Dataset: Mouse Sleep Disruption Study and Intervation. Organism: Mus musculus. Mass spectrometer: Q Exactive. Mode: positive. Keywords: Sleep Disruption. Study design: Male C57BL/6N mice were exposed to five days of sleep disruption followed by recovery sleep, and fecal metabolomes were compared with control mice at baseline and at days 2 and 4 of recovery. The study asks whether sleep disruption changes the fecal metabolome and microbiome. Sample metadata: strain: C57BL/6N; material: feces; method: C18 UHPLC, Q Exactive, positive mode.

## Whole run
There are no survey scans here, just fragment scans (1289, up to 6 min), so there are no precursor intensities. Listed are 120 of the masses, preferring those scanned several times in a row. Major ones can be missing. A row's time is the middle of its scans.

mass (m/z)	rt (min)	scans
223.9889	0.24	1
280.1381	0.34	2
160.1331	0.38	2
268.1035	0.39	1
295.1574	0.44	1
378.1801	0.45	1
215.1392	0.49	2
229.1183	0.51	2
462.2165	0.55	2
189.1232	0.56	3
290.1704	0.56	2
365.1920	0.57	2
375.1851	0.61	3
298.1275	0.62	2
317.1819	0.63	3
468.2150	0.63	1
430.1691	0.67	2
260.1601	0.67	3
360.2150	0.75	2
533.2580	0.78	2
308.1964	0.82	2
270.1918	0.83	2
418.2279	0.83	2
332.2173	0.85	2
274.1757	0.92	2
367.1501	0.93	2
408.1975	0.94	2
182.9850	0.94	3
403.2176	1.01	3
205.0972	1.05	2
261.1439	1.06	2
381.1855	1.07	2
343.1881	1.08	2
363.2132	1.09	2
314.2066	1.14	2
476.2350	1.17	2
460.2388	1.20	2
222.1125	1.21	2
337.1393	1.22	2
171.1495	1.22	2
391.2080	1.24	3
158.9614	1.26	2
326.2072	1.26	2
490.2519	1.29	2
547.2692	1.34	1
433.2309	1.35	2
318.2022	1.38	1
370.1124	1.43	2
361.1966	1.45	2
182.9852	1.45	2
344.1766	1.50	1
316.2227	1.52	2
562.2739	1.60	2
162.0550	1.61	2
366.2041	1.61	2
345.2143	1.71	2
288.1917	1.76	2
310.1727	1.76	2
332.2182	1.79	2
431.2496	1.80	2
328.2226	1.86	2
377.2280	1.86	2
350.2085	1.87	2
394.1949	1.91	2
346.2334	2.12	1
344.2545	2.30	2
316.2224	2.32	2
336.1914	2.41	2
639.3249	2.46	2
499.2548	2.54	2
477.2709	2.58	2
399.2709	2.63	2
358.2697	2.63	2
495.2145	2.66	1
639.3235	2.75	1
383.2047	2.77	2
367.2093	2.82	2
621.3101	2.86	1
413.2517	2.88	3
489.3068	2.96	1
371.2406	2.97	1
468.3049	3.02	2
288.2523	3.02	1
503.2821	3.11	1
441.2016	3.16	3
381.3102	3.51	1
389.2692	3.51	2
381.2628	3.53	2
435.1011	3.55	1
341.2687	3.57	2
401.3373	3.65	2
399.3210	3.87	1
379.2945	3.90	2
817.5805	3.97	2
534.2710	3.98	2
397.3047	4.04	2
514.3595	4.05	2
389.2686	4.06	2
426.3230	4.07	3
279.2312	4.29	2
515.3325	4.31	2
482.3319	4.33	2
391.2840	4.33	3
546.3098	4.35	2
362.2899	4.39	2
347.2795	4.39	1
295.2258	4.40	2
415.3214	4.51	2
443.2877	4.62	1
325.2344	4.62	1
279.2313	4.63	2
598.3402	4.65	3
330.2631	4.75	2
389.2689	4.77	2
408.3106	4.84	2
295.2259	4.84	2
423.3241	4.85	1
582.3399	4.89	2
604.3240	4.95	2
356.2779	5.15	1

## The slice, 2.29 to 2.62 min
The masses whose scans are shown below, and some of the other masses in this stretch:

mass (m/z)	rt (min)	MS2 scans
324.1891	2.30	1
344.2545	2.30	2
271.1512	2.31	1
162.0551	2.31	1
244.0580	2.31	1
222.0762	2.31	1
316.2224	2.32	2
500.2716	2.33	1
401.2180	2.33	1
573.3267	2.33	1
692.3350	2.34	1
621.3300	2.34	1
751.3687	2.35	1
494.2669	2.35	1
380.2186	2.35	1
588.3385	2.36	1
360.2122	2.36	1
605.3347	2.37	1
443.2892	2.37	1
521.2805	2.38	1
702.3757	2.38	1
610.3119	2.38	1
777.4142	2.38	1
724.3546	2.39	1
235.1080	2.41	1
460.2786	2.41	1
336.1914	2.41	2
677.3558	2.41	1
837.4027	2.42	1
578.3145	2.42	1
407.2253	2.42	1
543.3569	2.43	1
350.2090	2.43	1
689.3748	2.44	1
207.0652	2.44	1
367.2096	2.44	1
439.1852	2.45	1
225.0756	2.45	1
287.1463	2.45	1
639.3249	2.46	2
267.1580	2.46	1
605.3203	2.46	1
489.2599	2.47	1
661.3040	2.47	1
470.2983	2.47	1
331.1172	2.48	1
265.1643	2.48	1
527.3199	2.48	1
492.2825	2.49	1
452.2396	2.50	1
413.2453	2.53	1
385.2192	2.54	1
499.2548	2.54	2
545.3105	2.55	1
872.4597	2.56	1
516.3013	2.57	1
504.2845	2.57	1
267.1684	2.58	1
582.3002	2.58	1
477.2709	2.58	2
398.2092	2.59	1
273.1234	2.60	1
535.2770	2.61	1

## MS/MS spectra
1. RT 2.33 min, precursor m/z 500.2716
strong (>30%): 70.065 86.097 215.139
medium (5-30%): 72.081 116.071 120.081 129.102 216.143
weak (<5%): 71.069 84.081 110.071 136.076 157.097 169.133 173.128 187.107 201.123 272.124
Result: Ion formula probably C22H38N5O8+. Confidence 0.82. Class: Polypeptides.
Peaks: m/z 70.065 C4H8N+; m/z 72.081 C4H10N+; m/z 86.097 C5H12N+; m/z 116.071 C5H10NO2+; m/z 129.102 C6H13N2O+; m/z 136.076 C8H10NO+; m/z 215.139 C10H19N2O3+

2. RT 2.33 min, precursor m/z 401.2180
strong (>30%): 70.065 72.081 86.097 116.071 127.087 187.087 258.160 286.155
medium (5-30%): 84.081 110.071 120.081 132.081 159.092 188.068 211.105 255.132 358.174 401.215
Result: [M+H]+ of C21H28N4O4; a weak lead is CC(C)C(N)C(=O)NC(Cc1c[nH]c2ccccc12)C(=O)N1CCCC1C(=O)O or something close to it. Confidence 0.51.
Peaks: m/z 70.065 C4H8N+; m/z 72.081 C4H10N+; m/z 84.081 C5H10N+; m/z 86.097 C5H12N+; m/z 110.071 C5H8N3+; m/z 116.071 C5H10NO2+; m/z 127.087 C6H11N2O+; m/z 132.081 C9H10N+; m/z 159.092 C10H11N2+; m/z 187.087 C11H11N2O+; m/z 188.068 C9H8N4O+•; m/z 258.160 C15H20N3O+; m/z 286.155 C16H20N3O2+; m/z 358.174 C19H24N3O4+; m/z 401.215 precursor
Structure candidates for C21H28N4O4 [M+H]+, most likely first: 0.14 CC(C)C(N)C(=O)NC(Cc1c[nH]c2ccccc12)C(=O)N1CCCC1C(=O)O; 0.86 something else

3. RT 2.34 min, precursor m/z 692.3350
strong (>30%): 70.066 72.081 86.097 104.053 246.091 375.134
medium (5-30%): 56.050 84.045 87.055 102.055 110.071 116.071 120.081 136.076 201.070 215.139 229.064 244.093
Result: By mass alone: 116.071 C5H10NO2+, 102.055 C4H8NO2+, 87.055 C3H7N2O+, 86.097 C5H12N+, 84.045 C4H6NO+, 72.081 C4H10N+, 70.066 C4H8N+, 56.050 C3H6N+. Commonly read as 86.097 (leucine or isoleucine immonium), 84.045 (glutamate or glutamine fragment), 70.066 (proline immonium), though other structures fit.

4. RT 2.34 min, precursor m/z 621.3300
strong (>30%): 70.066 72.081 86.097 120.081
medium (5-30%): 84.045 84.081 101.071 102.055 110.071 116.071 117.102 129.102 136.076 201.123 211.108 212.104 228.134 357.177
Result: By mass alone: 117.102 C5H13N2O+, 116.071 C5H10NO2+, 102.055 C4H8NO2+, 101.071 C4H9N2O+, 86.097 C5H12N+, 84.081 C5H10N+, 84.045 C4H6NO+, 72.081 C4H10N+, 70.066 C4H8N+. Commonly read as 86.097 (leucine or isoleucine immonium), 84.045 (glutamate or glutamine fragment), 70.066 (proline immonium), though other structures fit.

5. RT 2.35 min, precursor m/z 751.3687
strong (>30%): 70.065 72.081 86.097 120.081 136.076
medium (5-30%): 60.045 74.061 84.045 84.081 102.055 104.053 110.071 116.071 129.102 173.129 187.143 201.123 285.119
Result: By mass alone: 116.071 C5H10NO2+, 102.055 C4H8NO2+, 86.097 C5H12N+, 84.081 C5H10N+, 84.045 C4H6NO+, 74.061 C3H8NO+, 72.081 C4H10N+, 70.065 C4H8N+, 60.045 C2H6NO+. Commonly read as 86.097 (leucine or isoleucine immonium), 70.065 (proline immonium), though other structures fit.

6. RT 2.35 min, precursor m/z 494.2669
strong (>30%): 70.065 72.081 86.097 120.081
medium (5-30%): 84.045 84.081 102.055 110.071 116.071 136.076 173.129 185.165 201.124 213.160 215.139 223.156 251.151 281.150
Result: By mass alone: 116.071 C5H10NO2+, 102.055 C4H8NO2+, 86.097 C5H12N+, 84.081 C5H10N+, 84.045 C4H6NO+, 72.081 C4H10N+, 70.065 C4H8N+. Commonly read as 86.097 (leucine or isoleucine immonium), 70.065 (proline immonium), though other structures fit.

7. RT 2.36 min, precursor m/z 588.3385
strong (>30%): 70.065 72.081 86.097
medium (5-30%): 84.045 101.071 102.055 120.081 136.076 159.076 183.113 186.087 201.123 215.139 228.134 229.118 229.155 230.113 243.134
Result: C26H47N6O9+; most likely C26H46N6O9 as [M+H]+. No structure assigned. What was isolated is the M+1 isotope of that ion. Confidence 0.79.

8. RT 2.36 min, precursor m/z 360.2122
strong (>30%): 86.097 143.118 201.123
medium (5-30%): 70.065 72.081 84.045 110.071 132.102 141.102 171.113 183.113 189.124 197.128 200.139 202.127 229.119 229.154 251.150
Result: [M+H]+ of C16H29N3O6; a weak lead is Asp-Ile-Leu, CCC(C)C(NC(=O)C(N)CC(=O)O)C(=O)NC(CC(C)C)C(=O)O or something close to it. Confidence 0.51. Class: Polypeptides.
Peaks: m/z 70.065 C4H8N+; m/z 72.081 C4H10N+; m/z 84.045 C4H6NO+; m/z 86.097 C5H12N+; m/z 110.071 C5H8N3+; m/z 132.102 C6H14NO2+; m/z 141.102 C7H13N2O+; m/z 143.118 C7H15N2O+; m/z 171.113 C8H15N2O2+; m/z 183.113 C9H15N2O2+; m/z 189.124 C8H17N2O3+; m/z 197.128 C10H17N2O2+; m/z 200.139 C9H18N3O2+; m/z 201.123 C9H17N2O3+; m/z 229.119 C10H17N2O4+; m/z 229.154 C11H21N2O3+; m/z 251.150 C11H23O6+

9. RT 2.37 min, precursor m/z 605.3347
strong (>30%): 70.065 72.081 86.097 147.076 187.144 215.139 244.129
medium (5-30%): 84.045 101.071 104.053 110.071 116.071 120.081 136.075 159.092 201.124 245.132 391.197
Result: Ion formula probably C27H49N4O11+. This scan alone may not settle the call. Confidence 0.61.
Peaks: m/z 70.065 C4H8N+; m/z 72.081 C4H10N+; m/z 84.045 C4H6NO+; m/z 86.097 C5H12N+; m/z 101.071 C4H9N2O+; m/z 110.071 C5H8N3+; m/z 116.071 C5H10NO2+; m/z 136.075 C8H10NO+; m/z 147.076 C5H11N2O3+; m/z 159.092 C10H11N2+; m/z 187.144 C9H19N2O2+; m/z 201.124 C9H17N2O3+; m/z 215.139 C10H19N2O3+; m/z 244.129 C10H18N3O4+; m/z 391.197 C18H31O9+

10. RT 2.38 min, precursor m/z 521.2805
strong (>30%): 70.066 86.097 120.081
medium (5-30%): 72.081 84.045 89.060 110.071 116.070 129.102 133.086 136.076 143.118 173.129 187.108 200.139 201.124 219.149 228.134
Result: Ion formula probably C22H41N4O10+. This ion alone may not settle the call. Confidence 0.52.
Peaks: m/z 70.066 C4H8N+; m/z 72.081 C4H10N+; m/z 84.045 C4H6NO+; m/z 86.097 C5H12N+; m/z 89.060 C4H9O2+; m/z 110.071 C5H8N3+; m/z 116.070 C5H10NO2+; m/z 129.102 C6H13N2O+; m/z 133.086 C6H13O3+; m/z 136.076 C8H10NO+; m/z 143.118 C7H15N2O+; m/z 173.129 C8H17N2O2+; m/z 187.108 C8H15N2O3+; m/z 200.139 C9H18N3O2+; m/z 201.124 C9H17N2O3+; m/z 219.149 C13H19N2O+; m/z 228.134 C10H18N3O3+

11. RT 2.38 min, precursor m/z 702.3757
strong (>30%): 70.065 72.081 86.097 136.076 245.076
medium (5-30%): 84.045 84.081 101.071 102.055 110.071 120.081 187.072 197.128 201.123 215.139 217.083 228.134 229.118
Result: By mass alone: 102.055 C4H8NO2+, 101.071 C4H9N2O+, 86.097 C5H12N+, 84.081 C5H10N+, 84.045 C4H6NO+, 72.081 C4H10N+, 70.065 C4H8N+. Commonly read as 86.097 (leucine or isoleucine immonium), 84.045 (glutamate or glutamine fragment), 70.065 (proline immonium), though other structures fit.

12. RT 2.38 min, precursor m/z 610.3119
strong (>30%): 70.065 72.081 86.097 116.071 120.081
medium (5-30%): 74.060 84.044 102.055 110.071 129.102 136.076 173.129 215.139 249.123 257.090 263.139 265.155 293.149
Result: By mass alone: 116.071 C5H10NO2+, 102.055 C4H8NO2+, 86.097 C5H12N+, 84.044 C4H6NO+, 74.060 C3H8NO+, 72.081 C4H10N+, 70.065 C4H8N+. Commonly read as 86.097 (leucine or isoleucine immonium), 84.044 (glutamate or glutamine fragment), 70.065 (proline immonium), though other structures fit.

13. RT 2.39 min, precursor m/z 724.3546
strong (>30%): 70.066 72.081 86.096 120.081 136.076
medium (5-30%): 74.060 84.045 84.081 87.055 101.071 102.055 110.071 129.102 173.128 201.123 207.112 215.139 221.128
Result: By mass alone: 102.055 C4H8NO2+, 101.071 C4H9N2O+, 87.055 C3H7N2O+, 86.096 C5H12N+, 84.081 C5H10N+, 84.045 C4H6NO+, 74.060 C3H8NO+, 72.081 C4H10N+, 70.066 C4H8N+. Commonly read as 86.096 (leucine or isoleucine immonium), 84.081 (lysine or pipecolate immonium), 84.045 (glutamate or glutamine fragment), though other structures fit.

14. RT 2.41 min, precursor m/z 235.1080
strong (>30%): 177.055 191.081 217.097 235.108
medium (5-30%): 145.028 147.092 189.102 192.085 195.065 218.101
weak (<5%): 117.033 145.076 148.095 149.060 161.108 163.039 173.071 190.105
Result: Tentatively 4-(2-hydroxyethyl)-6,7-dimethyl-1H-quinoxaline-2,3-dione, Cc1cc2[nH]c(=O)c(=O)n(CCO)c2cc1C (C12H14N2O3, [M+H]+). Confidence 0.60.
Peaks: m/z 145.028 C9H5O2+; m/z 147.092 C9H11N2+; m/z 177.055 C10H9O3+; m/z 189.102 C11H13N2O+; m/z 191.081 C10H11N2O2+; m/z 217.097 C12H13N2O2+; m/z 235.108 precursor
Structure candidates for C12H14N2O3 [M+H]+, most likely first: 0.60 4-(2-hydroxyethyl)-6,7-dimethyl-1H-quinoxaline-2,3-dione, Cc1cc2[nH]c(=O)c(=O)n(CCO)c2cc1C; 0.06 6-methyl-4-morpholin-4-yl-1H-furo[3,4-c]pyridin-3-one, Cc1cc2c(c(N3CCOCC3)n1)C(=O)OC2; 0.34 something else

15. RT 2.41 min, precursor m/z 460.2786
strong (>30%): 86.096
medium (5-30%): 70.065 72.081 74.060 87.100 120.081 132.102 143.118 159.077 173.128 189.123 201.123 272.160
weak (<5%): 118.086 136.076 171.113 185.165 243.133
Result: Ion formula probably C20H38N5O7+. This scan alone may not settle the call. Confidence 0.76.
Peaks: m/z 70.065 C4H8N+; m/z 72.081 C4H10N+; m/z 74.060 C3H8NO+; m/z 86.096 C5H12N+; m/z 132.102 C6H14NO2+; m/z 143.118 C7H15N2O+; m/z 159.077 C6H11N2O3+; m/z 171.113 C8H15N2O2+; m/z 173.128 C8H17N2O2+; m/z 189.123 C8H17N2O3+; m/z 201.123 C9H17N2O3+; m/z 272.160 C12H22N3O4+

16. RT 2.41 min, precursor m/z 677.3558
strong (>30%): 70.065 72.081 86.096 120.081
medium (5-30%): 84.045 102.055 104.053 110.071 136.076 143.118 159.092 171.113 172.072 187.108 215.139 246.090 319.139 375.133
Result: By mass alone: 159.092 C10H11N2+, 102.055 C4H8NO2+, 86.096 C5H12N+, 84.045 C4H6NO+, 72.081 C4H10N+, 70.065 C4H8N+. Commonly read as 86.096 (leucine or isoleucine immonium), 70.065 (proline immonium), though other structures fit.

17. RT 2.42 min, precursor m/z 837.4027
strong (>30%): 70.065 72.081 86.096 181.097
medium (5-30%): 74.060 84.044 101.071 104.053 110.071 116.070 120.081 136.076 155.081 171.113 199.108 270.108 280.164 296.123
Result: Ion formula probably C40H58N6NaO12+. This ion alone may not settle the call. Confidence 0.55.
Peaks: m/z 70.065 C4H8N+; m/z 72.081 C4H10N+; m/z 74.060 C3H8NO+; m/z 84.044 C4H6NO+; m/z 86.096 C5H12N+; m/z 101.071 C4H9N2O+; m/z 110.071 C5H8N3+; m/z 116.070 C5H10NO2+; m/z 136.076 C8H10NO+; m/z 155.081 C7H11N2O2+; m/z 171.113 C8H15N2O2+; m/z 181.097 C9H13N2O2+

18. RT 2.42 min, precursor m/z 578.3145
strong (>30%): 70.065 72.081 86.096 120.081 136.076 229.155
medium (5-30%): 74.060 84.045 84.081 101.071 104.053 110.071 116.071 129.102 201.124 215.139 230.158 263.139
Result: Ion formula probably C28H44N5O8+. This scan alone may not settle the call. Confidence 0.73.
Peaks: m/z 70.065 C4H8N+; m/z 72.081 C4H10N+; m/z 74.060 C3H8NO+; m/z 84.045 C4H6NO+; m/z 84.081 C5H10N+; m/z 86.096 C5H12N+; m/z 101.071 C4H9N2O+; m/z 110.071 C5H8N3+; m/z 116.071 C5H10NO2+; m/z 129.102 C6H13N2O+; m/z 136.076 C8H10NO+; m/z 201.124 C9H17N2O3+; m/z 215.139 C10H19N2O3+; m/z 229.155 C11H21N2O3+; m/z 263.139 C14H19N2O3+

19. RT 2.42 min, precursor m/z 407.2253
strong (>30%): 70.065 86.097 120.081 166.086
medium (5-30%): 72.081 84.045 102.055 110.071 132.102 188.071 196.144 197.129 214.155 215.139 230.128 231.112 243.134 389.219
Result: [M+H]+ of C20H30N4O5; a weak lead is Gln-Ile-Phe, CCC(C)C(NC(=O)C(N)CCC(N)=O)C(=O)NC(Cc1ccccc1)C(=O)O or something close to it. Confidence 0.52.
Peaks: m/z 70.065 C4H8N+; m/z 72.081 C4H10N+; m/z 84.045 C4H6NO+; m/z 86.097 C5H12N+; m/z 102.055 C4H8NO2+; m/z 110.071 C5H8N3+; m/z 132.102 C6H14NO2+; m/z 166.086 C9H12NO2+; m/z 188.071 C11H10NO2+; m/z 196.144 C10H18N3O+; m/z 197.129 C10H17N2O2+; m/z 214.155 C10H20N3O2+; m/z 215.139 C10H19N2O3+; m/z 230.128 C13H16N3O+; m/z 231.112 C13H15N2O2+; m/z 243.134 C11H19N2O4+; m/z 389.219 C20H29N4O4+
Structure candidates for C20H30N4O5 [M+H]+, most likely first: 0.26 Gln-Ile-Phe, CCC(C)C(NC(=O)C(N)CCC(N)=O)C(=O)NC(Cc1ccccc1)C(=O)O; 0.08 Gln-Leu-Phe, CC(C)CC(NC(=O)C(N)CCC(N)=O)C(=O)NC(Cc1ccccc1)C(=O)O; 0.66 something else

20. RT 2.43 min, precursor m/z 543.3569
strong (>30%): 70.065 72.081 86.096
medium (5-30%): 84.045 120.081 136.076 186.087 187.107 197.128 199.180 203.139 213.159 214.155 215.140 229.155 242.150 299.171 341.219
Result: By mass alone: 86.096 C5H12N+, 84.045 C4H6NO+, 72.081 C4H10N+, 70.065 C4H8N+. Commonly read as 86.096 (leucine or isoleucine immonium), 70.065 (proline immonium), though other structures fit.

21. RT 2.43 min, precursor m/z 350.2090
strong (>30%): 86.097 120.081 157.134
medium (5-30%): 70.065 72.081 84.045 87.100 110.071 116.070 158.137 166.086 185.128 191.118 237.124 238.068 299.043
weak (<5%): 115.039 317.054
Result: C18H28N3O4+; most likely C18H27N3O4 as [M+H]+. No structure assigned. Confidence 0.97.
Peaks: m/z 70.065 C4H8N+; m/z 72.081 C4H10N+; m/z 84.045 C4H6NO+; m/z 86.097 C5H12N+; m/z 110.071 C5H8N3+; m/z 115.039 C5H7O3+; m/z 116.070 C5H10NO2+; m/z 157.134 C8H17N2O+; m/z 166.086 C9H12NO2+; m/z 185.128 C9H17N2O2+; m/z 191.118 C11H15N2O+; m/z 237.124 C12H17N2O3+
Structure candidates for C18H27N3O4 [M+H]+, most likely first: 0.08 Ala-Ile-Phe, CCC(C)C(NC(=O)C(C)N)C(=O)NC(Cc1ccccc1)C(=O)O; 0.05 Leu-Ala-Phe, CC(C)CC(N)C(=O)NC(C)C(=O)NC(Cc1ccccc1)C(=O)O; 0.87 something else

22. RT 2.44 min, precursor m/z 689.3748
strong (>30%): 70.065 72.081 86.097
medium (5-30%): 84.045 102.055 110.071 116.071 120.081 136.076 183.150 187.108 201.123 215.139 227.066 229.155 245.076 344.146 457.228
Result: Ion formula probably C30H53N6O12+. Confidence 0.70.
Peaks: m/z 70.065 C4H8N+; m/z 72.081 C4H10N+; m/z 84.045 C4H6NO+; m/z 86.097 C5H12N+; m/z 102.055 C4H8NO2+; m/z 110.071 C5H8N3+; m/z 116.071 C5H10NO2+; m/z 136.076 C8H10NO+; m/z 183.150 C10H19N2O+; m/z 187.108 C8H15N2O3+; m/z 201.123 C9H17N2O3+; m/z 215.139 C10H19N2O3+; m/z 229.155 C11H21N2O3+; m/z 245.076 C9H13N2O6+

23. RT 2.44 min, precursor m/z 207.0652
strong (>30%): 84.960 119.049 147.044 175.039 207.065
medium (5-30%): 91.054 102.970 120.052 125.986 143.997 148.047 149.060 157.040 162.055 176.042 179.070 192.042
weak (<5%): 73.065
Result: Tentatively Sinapic acid, COc1cc(C=CC(=O)O)cc(OC)c1O (C11H12O5, [M+H-H2O]+). Confidence 0.67.
Peaks: m/z 91.054 C7H7+; m/z 119.049 C8H7O+; m/z 147.044 C9H7O2+; m/z 149.060 C9H9O2+; m/z 175.039 C10H7O3+; m/z 179.070 C10H11O3+; m/z 192.042 C10H8O4+•; m/z 207.065 precursor
Structure candidates for C11H12O5 [M+H-H2O]+, most likely first: 0.67 Sinapic acid, COc1cc(C=CC(=O)O)cc(OC)c1O; 0.33 something else

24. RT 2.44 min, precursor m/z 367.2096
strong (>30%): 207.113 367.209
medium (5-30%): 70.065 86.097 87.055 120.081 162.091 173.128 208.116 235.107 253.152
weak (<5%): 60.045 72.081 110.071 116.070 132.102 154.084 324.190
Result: By mass alone: 116.070 C5H10NO2+, 87.055 C3H7N2O+, 86.097 C5H12N+, 72.081 C4H10N+, 70.065 C4H8N+, 60.045 C2H6NO+. Commonly read as 86.097 (leucine or isoleucine immonium), though other structures fit.

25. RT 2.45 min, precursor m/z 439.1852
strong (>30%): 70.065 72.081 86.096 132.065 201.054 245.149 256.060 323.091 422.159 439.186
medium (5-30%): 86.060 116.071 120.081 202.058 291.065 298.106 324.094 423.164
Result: C24H27N2O6+; most likely C24H26N2O6 as [M+H]+. No structure assigned. Confidence 0.83.
Peaks: m/z 70.065 C4H8N+; m/z 72.081 C4H10N+; m/z 86.060 C4H8NO+; m/z 86.096 C5H12N+; m/z 116.071 C5H10NO2+; m/z 132.065 C5H10NO3+; m/z 201.054 C12H9O3+; m/z 256.060 C14H10NO4+; m/z 291.065 C18H11O4+; m/z 298.106 C17H16NO4+; m/z 323.091 C19H15O5+; m/z 422.159 C24H24NO6+; m/z 439.186 precursor

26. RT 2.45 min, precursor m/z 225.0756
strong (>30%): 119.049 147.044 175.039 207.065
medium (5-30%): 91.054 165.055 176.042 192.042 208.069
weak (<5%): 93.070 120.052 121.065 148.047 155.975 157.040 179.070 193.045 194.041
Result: Elutes with scan 23, and together they fit one molecule, C11H12O5, as [M+H-H2O]+ there and [M+H]+ here. Level 2: Sinapic acid | C11H12O5 | [M+H]+ | COc1cc(C=CC(=O)O)cc(OC)c1O.
Peaks: m/z 91.054 C7H7+ benzyl/tropylium; m/z 93.070 C7H9+; m/z 119.049 C8H7O+; m/z 147.044 C9H7O2+ coumaroyl acylium; m/z 165.055 C9H9O3+; m/z 175.039 C10H7O3+; m/z 179.070 C10H11O3+; m/z 192.042 C10H8O4+•; m/z 207.065 C11H11O4+

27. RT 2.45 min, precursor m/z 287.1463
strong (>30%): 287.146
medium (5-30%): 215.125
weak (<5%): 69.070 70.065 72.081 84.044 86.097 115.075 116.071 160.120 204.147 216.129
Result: C12H24NaO6+; most likely C12H24O6 as [M+Na]+. No structure assigned. Confidence 0.76.
Peaks: m/z 215.125 C9H20NaO4+; m/z 287.146 precursor
Structure candidates for C12H24O6 [M+Na]+, most likely first: 0.41 3-[2-[2-(2-propoxyethoxy)ethoxy]ethoxy]propanoic acid, CCCOCCOCCOCCOCCC(=O)O; 0.04 CC(O)COC(C)COC(C)COC(C)C(=O)O (in silico); 0.55 something else

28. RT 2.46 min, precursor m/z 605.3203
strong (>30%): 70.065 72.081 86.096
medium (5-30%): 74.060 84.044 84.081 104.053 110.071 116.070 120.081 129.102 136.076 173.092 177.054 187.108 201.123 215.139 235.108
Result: By mass alone: 116.070 C5H10NO2+, 86.096 C5H12N+, 84.081 C5H10N+, 84.044 C4H6NO+, 74.060 C3H8NO+, 72.081 C4H10N+, 70.065 C4H8N+. Commonly read as 86.096 (leucine or isoleucine immonium), 70.065 (proline immonium), though other structures fit.

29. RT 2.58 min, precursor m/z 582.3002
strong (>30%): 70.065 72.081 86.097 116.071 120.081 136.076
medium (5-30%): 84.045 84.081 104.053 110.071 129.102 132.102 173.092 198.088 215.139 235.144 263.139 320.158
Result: By mass alone: 116.071 C5H10NO2+, 86.097 C5H12N+, 84.081 C5H10N+, 84.045 C4H6NO+, 72.081 C4H10N+, 70.065 C4H8N+. Commonly read as 86.097 (leucine or isoleucine immonium), 84.045 (glutamate or glutamine fragment), 70.065 (proline immonium), though other structures fit.

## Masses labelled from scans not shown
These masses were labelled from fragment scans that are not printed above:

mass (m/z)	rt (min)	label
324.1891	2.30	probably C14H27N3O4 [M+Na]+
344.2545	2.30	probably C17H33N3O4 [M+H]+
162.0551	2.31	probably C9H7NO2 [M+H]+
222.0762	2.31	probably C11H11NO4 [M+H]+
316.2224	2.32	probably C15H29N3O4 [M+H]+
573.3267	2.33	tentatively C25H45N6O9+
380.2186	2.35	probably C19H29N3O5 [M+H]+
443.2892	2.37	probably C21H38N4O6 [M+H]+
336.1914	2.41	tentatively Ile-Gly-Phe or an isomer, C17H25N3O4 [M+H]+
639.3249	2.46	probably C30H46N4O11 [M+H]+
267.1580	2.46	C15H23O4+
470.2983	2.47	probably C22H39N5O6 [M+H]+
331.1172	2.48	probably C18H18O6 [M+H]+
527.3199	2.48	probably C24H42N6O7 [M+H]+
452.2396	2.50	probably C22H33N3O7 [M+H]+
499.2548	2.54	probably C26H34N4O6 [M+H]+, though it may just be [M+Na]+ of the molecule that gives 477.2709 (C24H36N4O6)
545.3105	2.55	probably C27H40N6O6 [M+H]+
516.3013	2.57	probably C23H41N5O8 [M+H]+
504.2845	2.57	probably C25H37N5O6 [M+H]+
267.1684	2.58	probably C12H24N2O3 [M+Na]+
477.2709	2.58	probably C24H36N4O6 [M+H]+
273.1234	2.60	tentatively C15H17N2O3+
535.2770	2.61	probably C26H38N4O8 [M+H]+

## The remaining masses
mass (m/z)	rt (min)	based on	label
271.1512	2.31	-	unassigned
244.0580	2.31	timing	probably [M+Na]+ of the molecule that gives 222.0762 (C11H11NO4)
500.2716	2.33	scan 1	tentatively C22H38N5O8+
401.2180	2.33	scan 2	tentatively CC(C)C(N)C(=O)NC(Cc1c[nH]c2ccccc12)C(=O)N1CCCC1C(=O)O or an isomer, C21H28N4O4 [M+H]+
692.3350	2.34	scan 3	unassigned
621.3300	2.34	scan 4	unassigned
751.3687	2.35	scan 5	unassigned
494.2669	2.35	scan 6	unassigned
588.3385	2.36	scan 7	perhaps an isotope peak of C26H47N6O9+
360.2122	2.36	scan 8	tentatively Asp-Ile-Leu or an isomer, C16H29N3O6 [M+H]+
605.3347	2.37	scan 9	tentatively C27H49N4O11+
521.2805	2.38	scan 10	tentatively C22H41N4O10+
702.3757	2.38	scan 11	unassigned
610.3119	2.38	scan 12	unassigned
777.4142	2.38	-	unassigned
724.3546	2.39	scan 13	unassigned
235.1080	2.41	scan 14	tentatively 4-(2-hydroxyethyl)-6,7-dimethyl-1H-quinoxaline-2,3-dione, C12H14N2O3 [M+H]+
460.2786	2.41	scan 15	tentatively C20H38N5O7+
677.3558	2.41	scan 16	unassigned
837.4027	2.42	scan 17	tentatively C40H58N6NaO12+
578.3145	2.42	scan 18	tentatively C28H44N5O8+
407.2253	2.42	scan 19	tentatively Gln-Ile-Phe or an isomer, C20H30N4O5 [M+H]+
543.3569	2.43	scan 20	unassigned
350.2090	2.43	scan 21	probably C18H27N3O4 [M+H]+
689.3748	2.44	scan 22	tentatively C30H53N6O12+
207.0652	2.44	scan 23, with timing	probably [M+H-H2O]+ of the molecule that gives 225.0756 (putatively Sinapic acid)
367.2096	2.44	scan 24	unassigned
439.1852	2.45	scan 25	probably C24H26N2O6 [M+H]+
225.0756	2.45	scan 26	putatively Sinapic acid, C11H12O5 [M+H]+
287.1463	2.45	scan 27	probably C12H24O6 [M+Na]+
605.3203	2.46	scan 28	unassigned
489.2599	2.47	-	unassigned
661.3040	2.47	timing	probably [M+Na]+ of the molecule that gives 639.3249 (C30H46N4O11)
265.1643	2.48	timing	probably [M+H]+ of the molecule that gives 287.1463 (C12H24O6)
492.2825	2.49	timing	probably [M+Na]+ of the molecule that gives 470.2983 (C22H39N5O6)
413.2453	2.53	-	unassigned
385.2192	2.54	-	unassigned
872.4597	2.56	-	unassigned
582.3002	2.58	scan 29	unassigned
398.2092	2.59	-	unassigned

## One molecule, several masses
- At 2.31 min, 2 masses probably come from one molecule, C11H11NO4: 222.0762 [M+H]+ and 244.0580 [M+Na]+.
- At 2.45 min, 2 masses probably come from one molecule, putatively Sinapic acid (C11H12O5): 225.0756 [M+H]+ and 207.0652 [M+H-H2O]+.
- At 2.45 min, 2 masses probably come from one molecule, C12H24O6: 287.1463 [M+Na]+ and 265.1643 [M+H]+.
- At 2.46 min, 2 masses probably come from one molecule, C30H46N4O11: 639.3249 [M+H]+ and 661.3040 [M+Na]+.
- At 2.47 min, 2 masses probably come from one molecule, C22H39N5O6: 470.2983 [M+H]+ and 492.2825 [M+Na]+.